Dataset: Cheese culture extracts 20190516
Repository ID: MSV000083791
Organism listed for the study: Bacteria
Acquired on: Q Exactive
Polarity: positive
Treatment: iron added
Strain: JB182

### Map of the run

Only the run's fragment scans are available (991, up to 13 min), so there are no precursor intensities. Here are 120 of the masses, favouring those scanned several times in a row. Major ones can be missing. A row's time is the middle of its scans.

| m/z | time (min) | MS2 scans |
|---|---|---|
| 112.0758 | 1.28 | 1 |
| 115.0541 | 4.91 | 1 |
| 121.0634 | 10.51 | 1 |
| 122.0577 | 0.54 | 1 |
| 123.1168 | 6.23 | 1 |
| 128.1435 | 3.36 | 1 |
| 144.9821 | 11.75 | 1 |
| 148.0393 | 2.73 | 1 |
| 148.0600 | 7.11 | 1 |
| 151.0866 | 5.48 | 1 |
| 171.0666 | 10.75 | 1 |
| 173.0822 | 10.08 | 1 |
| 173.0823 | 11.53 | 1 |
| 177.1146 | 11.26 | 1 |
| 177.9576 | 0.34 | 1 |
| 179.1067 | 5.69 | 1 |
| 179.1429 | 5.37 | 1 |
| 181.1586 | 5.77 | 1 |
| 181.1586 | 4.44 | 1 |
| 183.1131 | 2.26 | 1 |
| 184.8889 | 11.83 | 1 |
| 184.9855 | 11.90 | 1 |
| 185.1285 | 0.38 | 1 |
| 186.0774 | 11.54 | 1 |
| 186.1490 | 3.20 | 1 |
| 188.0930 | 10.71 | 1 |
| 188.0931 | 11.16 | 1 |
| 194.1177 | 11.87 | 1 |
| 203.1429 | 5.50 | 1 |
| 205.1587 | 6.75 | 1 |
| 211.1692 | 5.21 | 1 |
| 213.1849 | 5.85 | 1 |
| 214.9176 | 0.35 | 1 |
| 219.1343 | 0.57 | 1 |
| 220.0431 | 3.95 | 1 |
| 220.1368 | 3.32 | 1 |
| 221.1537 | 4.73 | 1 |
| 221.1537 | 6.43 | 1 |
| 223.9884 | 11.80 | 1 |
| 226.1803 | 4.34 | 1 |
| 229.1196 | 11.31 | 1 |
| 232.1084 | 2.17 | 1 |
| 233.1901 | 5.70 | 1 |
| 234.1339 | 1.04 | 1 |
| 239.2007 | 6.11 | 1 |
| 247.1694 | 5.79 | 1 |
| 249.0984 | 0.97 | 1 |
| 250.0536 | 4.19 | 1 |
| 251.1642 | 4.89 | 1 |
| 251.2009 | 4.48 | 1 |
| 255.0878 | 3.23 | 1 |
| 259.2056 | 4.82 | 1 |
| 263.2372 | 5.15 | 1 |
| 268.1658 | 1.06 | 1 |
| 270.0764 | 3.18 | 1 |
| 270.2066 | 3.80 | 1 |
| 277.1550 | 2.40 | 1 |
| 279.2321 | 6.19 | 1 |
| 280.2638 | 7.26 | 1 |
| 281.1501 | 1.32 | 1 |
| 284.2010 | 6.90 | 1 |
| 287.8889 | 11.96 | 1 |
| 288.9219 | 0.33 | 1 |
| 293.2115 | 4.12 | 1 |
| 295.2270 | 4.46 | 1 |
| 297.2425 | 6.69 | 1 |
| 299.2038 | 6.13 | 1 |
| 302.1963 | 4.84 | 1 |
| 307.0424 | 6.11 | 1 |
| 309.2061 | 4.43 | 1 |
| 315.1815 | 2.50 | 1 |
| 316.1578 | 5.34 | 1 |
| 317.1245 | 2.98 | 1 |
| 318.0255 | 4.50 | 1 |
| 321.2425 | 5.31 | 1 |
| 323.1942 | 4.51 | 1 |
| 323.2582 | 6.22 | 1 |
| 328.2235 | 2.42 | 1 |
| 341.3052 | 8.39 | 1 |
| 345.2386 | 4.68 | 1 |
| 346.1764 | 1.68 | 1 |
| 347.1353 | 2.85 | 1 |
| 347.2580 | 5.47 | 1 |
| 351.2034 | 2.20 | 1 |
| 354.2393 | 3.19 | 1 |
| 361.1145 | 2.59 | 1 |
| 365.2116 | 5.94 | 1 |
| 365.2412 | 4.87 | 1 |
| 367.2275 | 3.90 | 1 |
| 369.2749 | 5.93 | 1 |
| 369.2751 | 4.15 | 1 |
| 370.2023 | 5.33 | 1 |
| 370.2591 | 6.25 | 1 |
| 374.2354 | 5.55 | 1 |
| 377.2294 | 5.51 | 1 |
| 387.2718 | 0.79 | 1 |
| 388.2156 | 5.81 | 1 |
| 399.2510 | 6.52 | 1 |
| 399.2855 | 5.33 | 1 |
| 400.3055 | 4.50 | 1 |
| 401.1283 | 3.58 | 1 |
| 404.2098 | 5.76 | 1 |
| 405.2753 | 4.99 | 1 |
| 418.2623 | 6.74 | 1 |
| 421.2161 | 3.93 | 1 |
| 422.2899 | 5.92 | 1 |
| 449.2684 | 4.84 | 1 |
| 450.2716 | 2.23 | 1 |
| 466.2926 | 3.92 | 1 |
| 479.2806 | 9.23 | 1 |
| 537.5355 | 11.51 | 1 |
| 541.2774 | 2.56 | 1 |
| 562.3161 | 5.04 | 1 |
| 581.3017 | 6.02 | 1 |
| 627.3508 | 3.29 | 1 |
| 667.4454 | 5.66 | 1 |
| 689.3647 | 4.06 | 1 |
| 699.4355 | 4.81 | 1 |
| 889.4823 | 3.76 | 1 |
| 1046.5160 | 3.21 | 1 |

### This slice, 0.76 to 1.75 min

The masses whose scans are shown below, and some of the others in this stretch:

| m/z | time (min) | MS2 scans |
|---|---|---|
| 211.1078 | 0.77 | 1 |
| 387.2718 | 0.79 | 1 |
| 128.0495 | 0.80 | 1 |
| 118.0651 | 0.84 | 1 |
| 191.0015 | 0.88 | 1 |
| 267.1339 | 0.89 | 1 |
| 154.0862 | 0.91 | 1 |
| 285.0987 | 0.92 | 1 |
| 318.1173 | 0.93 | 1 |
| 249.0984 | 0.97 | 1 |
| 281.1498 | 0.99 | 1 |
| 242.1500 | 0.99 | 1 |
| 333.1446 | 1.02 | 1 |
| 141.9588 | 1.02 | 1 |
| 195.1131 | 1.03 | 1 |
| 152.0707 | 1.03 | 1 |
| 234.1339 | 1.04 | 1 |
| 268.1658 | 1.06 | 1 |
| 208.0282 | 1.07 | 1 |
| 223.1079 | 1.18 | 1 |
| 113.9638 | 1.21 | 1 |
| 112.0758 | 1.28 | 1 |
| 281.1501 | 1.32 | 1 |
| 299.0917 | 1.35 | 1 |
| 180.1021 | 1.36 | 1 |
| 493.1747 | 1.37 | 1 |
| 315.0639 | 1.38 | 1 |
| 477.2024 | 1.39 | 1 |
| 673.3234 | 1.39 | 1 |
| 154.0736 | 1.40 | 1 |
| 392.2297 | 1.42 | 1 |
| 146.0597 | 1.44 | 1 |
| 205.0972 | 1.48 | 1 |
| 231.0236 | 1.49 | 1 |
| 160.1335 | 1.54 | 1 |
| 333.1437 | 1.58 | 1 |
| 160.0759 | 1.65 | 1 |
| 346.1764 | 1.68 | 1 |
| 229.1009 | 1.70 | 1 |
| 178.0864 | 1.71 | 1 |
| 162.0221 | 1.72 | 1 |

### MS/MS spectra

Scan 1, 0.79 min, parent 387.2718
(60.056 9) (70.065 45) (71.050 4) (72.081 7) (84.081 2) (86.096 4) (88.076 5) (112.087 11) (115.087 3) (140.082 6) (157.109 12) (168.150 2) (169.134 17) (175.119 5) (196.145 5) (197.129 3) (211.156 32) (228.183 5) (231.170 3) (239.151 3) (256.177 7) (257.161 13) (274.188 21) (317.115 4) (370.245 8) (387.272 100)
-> Likely formula C17H34N6O4 ([M+H]+, ion C17H35N6O4+).
Peak formulas, by exact mass: 70.065 C4H8N+; 71.050 C4H7O+; 72.081 C4H10N+; 84.081 C5H10N+; 86.096 C5H12N+; 88.076 C4H10NO+; 112.087 C5H10N3+; 115.087 C5H11N2O+; 140.082 C6H10N3O+; 157.109 C6H13N4O+; 168.150 C9H18N3+; 169.134 C9H17N2O+; 175.119 C6H15N4O2+; 196.145 C10H18N3O+ (loss of C7H17N3O3); 197.129 C10H17N2O2+ (loss of C7H18N4O2); 211.156 C10H19N4O+ (loss of C7H16N2O3); 228.183 C10H22N5O+ (loss of C7H13NO3); 231.170 C11H23N2O3+ (loss of C6H12N4O); 239.151 C11H19N4O2+ (loss of C6H16N2O2); 256.177 C11H22N5O2+ (loss of C6H13NO2); 257.161 C11H21N4O3+ (loss of C6H14N2O); 274.188 C11H24N5O3+ (loss of C6H11NO); 370.245 C17H32N5O4+ (loss of NH3); 387.272 precursor
Candidates for C17H34N6O4 [M+H]+, with the chance of each: Arg-Val-Ile, CCC(C)C(NC(=O)C(NC(=O)C(N)CCCN=C(N)N)C(C)C)C(=O)O: 17%; Arg-Val-Leu, CC(C)CC(NC(=O)C(NC(=O)C(N)CCCN=C(N)N)C(C)C)C(=O)O: 9%; something else: 74%

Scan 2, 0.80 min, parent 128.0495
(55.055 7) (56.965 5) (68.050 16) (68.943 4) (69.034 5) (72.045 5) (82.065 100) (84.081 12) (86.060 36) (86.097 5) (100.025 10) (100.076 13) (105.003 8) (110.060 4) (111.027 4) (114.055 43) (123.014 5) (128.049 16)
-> The ion is C9H6N+. This ion alone may not settle the call. Some main peaks are unassigned, so the spectrum may be mixed.

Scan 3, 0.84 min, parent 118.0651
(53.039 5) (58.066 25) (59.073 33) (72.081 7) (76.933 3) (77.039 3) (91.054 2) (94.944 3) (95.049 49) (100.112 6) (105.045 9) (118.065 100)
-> The ion is C8H8N+.

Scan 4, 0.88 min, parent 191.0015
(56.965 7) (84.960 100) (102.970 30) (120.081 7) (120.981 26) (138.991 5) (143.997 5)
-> Reads as inorganic or metal-containing ion.

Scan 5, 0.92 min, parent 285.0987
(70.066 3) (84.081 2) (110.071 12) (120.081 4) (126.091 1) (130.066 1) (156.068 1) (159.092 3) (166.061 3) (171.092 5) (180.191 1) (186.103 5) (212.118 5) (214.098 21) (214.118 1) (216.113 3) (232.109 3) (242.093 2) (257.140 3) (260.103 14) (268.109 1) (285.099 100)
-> By mass alone: 171.092 C11H11N2+, 159.092 C10H11N2+, 120.081 C8H10N+, 110.071 C5H8N3+, 84.081 C5H10N+, 70.066 C4H8N+. Commonly read as 120.081 (phenylalanine immonium), 110.071 (histidine immonium), though other structures fit. No formula scored well. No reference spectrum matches.

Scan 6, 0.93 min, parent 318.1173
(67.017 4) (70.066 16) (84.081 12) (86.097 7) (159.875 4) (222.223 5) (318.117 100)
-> [M+Na]+ of C12H17N5O4; best candidate, uncertain: N6,N6-Dimethyladenosine, CN(C)c1ncnc2c1ncn2C1OC(CO)C(O)C1O. This ion alone may not settle the call.
Peak formulas, by exact mass: 70.066 C4H8N+; 84.081 C5H10N+; 86.097 C5H12N+; 318.117 precursor

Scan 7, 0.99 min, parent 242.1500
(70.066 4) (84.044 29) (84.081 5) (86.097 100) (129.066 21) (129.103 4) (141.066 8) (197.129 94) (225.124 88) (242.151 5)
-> [M+H]+ of C11H19N3O3; a weak lead is CC(C)CC1NC(=O)C(CCC(N)=O)NC1=O or something close to it.
Peak formulas, by exact mass: 70.066 C4H8N+ (loss of C7H12N2O3); 84.044 C4H6NO+ (loss of C7H14N2O2); 84.081 C5H10N+ (loss of C6H10N2O3); 86.097 C5H12N+ (loss of C6H8N2O3); 129.066 C5H9N2O2+ (loss of C6H11NO); 129.103 C6H13N2O+ (loss of C5H7NO2); 141.066 C6H9N2O2+ (loss of C5H11NO); 197.129 C10H17N2O2+ (loss of CH3NO); 225.124 C11H17N2O3+ (loss of NH3); 242.151 precursor

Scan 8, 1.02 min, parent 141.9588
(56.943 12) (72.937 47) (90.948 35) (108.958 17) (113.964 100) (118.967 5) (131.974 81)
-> Reads as inorganic or metal-containing ion.

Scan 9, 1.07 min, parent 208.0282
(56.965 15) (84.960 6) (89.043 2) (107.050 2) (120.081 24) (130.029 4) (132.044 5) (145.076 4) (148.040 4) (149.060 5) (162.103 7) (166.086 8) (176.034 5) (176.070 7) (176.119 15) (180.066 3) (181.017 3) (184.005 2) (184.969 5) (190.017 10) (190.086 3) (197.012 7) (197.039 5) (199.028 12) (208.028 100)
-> Likely calcium adduct ion: CaC8H10NO3+.

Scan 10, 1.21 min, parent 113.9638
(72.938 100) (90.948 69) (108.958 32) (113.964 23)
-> Likely iron adduct ion: FeC2H4NO+.

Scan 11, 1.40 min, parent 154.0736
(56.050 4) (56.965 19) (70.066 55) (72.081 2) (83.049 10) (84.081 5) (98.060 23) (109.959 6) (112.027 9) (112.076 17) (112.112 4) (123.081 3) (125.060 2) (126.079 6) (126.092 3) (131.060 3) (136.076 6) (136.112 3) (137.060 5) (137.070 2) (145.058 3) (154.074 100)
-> Precursor loses CO to 126.079, C3H6 to 112.027. By mass alone: 112.076 C6H10NO+, 98.060 C5H8NO+, 84.081 C5H10N+, 83.049 C5H7O+. No formula scored well. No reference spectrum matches.

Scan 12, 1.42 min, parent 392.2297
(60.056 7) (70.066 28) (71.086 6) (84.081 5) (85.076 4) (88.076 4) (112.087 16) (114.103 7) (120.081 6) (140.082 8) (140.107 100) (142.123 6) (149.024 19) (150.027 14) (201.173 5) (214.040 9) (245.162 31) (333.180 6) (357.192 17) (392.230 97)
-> Precursor loses H2O + NH3 to 357.192. By mass alone: 142.123 C8H16NO+, 140.107 C8H14NO+, 140.082 C6H10N3O+, 120.081 C8H10N+, 114.103 C5H12N3+, 112.087 C5H10N3+, 84.081 C5H10N+, 70.066 C4H8N+. Commonly read as 70.066 (proline immonium), though other structures fit. Candidate ion formulas, none certain: C19H30N5O4+, score 0.18. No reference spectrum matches.

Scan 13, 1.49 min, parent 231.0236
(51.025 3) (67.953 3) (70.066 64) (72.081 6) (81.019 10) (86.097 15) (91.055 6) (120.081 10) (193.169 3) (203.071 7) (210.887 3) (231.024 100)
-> No formula scored well. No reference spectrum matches.

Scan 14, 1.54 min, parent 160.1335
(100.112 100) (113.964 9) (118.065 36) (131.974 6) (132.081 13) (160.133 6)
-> The ion is C8H18NO2+. Class: Carboxylic acids and derivatives.
Peak formulas, by exact mass: 100.112 C6H14N+ (loss of C2H4O2); 160.133 precursor

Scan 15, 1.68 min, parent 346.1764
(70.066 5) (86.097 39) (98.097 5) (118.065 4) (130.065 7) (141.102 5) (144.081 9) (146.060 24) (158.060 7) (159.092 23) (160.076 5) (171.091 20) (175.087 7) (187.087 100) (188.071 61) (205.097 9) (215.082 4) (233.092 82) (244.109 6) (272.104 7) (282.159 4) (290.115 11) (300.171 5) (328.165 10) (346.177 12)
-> Likely formula C18H23N3O4 ([M+H]+, ion C18H24N3O4+).
Peak formulas, by exact mass: 70.066 C4H8N+; 86.097 C5H12N+; 98.097 C6H12N+; 118.065 C8H8N+; 130.065 C9H8N+; 141.102 C7H13N2O+; 144.081 C10H10N+; 146.060 C9H8NO+; 158.060 C10H8NO+ (loss of C8H16N2O3); 159.092 C10H11N2+ (loss of C8H13NO4); 160.076 C10H10NO+ (loss of C8H14N2O3); 171.091 C11H11N2+ (loss of C7H13NO4); 175.087 C10H11N2O+ (loss of C8H13NO3); 187.087 C11H11N2O+ (loss of C7H13NO3); 188.071 C11H10NO2+ (loss of C7H14N2O2); 205.097 C11H13N2O2+ (loss of C7H11NO2); 215.082 C12H11N2O2+ (loss of C6H13NO2); 233.092 C12H13N2O3+ (loss of C6H11NO); 244.109 C13H14N3O2+ (loss of C5H10O2); 272.104 C14H14N3O3+ (loss of C4H10O); 282.159 C17H20N3O+ (loss of CH2O2 + H2O); 290.115 C14H16N3O4+ (loss of C4H8); 300.171 C17H22N3O2+ (loss of CH2O2); 328.165 C18H22N3O3+ (loss of H2O); 346.177 precursor

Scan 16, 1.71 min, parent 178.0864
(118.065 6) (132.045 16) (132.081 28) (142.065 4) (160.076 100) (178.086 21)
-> Likely formula C10H11NO2 ([M+H]+, ion C10H12NO2+).
Peak formulas, by exact mass: 118.065 C8H8N+ (loss of C2H4O2); 132.045 C8H6NO+ (loss of C2H6O); 132.081 C9H10N+ (loss of CH2O2); 142.065 C10H8N+ (loss of 2 H2O); 160.076 C10H10NO+ (loss of H2O); 178.086 precursor
Candidates for C10H11NO2 [M+H]+, with the chance of each: 3-(2-hydroxyethyl)-1,3-dihydroindol-2-one, O=C1Nc2ccccc2C1CCO: 6%; 3-hydroxy-1,3,4,5-tetrahydro-1-benzazepin-2-one, O=C1Nc2ccccc2CCC1O: 6%; 3a-Hydroxyfuroindoline, OC12CCOC1Nc1ccccc12: 4%; CC1c2ccccc2NC(=O)C1O (in silico): 3%; something else: 81%

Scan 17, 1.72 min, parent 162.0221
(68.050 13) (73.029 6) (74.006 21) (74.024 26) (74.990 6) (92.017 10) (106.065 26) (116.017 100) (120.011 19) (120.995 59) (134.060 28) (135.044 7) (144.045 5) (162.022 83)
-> The ion is C5H8NO3S+.
Peak formulas, by exact mass: 68.050 C4H6N+ (loss of CH2O3S); 73.029 C3H5O2+ (loss of C2H3NOS); 74.006 C2H4NS+ (loss of C3H4O3); 74.024 C2H4NO2+ (loss of C3H4OS); 74.990 C2H3OS+ (loss of C3H5NO2); 92.017 C2H6NOS+ (loss of C3H2O2); 116.017 C4H6NOS+ (loss of CH2O2); 120.011 C3H6NO2S+ (loss of C2H2O); 120.995 C3H5O3S+ (loss of C2H3N); 162.022 precursor

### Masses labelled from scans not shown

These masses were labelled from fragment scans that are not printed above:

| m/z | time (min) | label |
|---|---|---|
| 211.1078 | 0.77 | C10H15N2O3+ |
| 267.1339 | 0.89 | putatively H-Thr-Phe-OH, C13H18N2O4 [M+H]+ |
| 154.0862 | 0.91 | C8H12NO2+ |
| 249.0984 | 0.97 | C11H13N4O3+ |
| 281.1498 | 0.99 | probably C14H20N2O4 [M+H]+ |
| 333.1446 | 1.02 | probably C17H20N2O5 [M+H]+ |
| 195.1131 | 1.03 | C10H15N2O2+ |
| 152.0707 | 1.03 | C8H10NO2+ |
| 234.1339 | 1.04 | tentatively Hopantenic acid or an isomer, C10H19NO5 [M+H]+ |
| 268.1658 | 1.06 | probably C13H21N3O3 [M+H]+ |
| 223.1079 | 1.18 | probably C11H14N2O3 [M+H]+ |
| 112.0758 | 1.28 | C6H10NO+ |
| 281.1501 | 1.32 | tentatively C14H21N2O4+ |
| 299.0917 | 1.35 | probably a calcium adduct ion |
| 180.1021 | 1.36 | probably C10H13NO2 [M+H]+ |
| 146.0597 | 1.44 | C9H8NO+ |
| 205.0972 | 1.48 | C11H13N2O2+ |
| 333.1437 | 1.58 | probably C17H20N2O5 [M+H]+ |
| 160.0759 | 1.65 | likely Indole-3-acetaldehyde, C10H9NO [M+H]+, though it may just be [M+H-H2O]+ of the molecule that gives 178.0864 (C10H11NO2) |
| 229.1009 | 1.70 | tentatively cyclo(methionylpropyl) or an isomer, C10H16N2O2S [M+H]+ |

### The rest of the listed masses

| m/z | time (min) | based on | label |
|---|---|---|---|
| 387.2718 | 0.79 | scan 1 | probably C17H34N6O4 [M+H]+ |
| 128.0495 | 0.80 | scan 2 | probably C9H6N+ (the spectrum may be mixed) |
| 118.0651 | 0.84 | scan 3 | probably C8H8N+ |
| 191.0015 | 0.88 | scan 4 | probably an inorganic or metal-containing ion |
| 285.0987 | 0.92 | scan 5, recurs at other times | unlabelled (perhaps background, or a peak's tail) |
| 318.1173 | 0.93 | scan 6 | tentatively N6,N6-Dimethyladenosine, C12H17N5O4 [M+Na]+ |
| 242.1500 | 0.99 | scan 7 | tentatively CC(C)CC1NC(=O)C(CCC(N)=O)NC1=O or an isomer, C11H19N3O3 [M+H]+ |
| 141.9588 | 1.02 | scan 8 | probably an inorganic or metal-containing ion |
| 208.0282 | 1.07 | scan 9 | probably a calcium adduct ion |
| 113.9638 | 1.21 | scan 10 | probably an iron adduct ion |
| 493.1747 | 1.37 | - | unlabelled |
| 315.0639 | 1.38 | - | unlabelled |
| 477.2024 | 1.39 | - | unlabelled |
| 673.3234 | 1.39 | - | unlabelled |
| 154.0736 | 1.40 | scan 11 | unlabelled |
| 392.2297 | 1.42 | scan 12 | unlabelled |
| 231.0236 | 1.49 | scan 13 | unlabelled |
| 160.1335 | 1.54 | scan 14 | C8H18NO2+ |
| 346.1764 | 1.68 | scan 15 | probably C18H23N3O4 [M+H]+ |
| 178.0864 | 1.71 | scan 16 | probably C10H11NO2 [M+H]+ |
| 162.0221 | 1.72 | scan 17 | C5H8NO3S+ |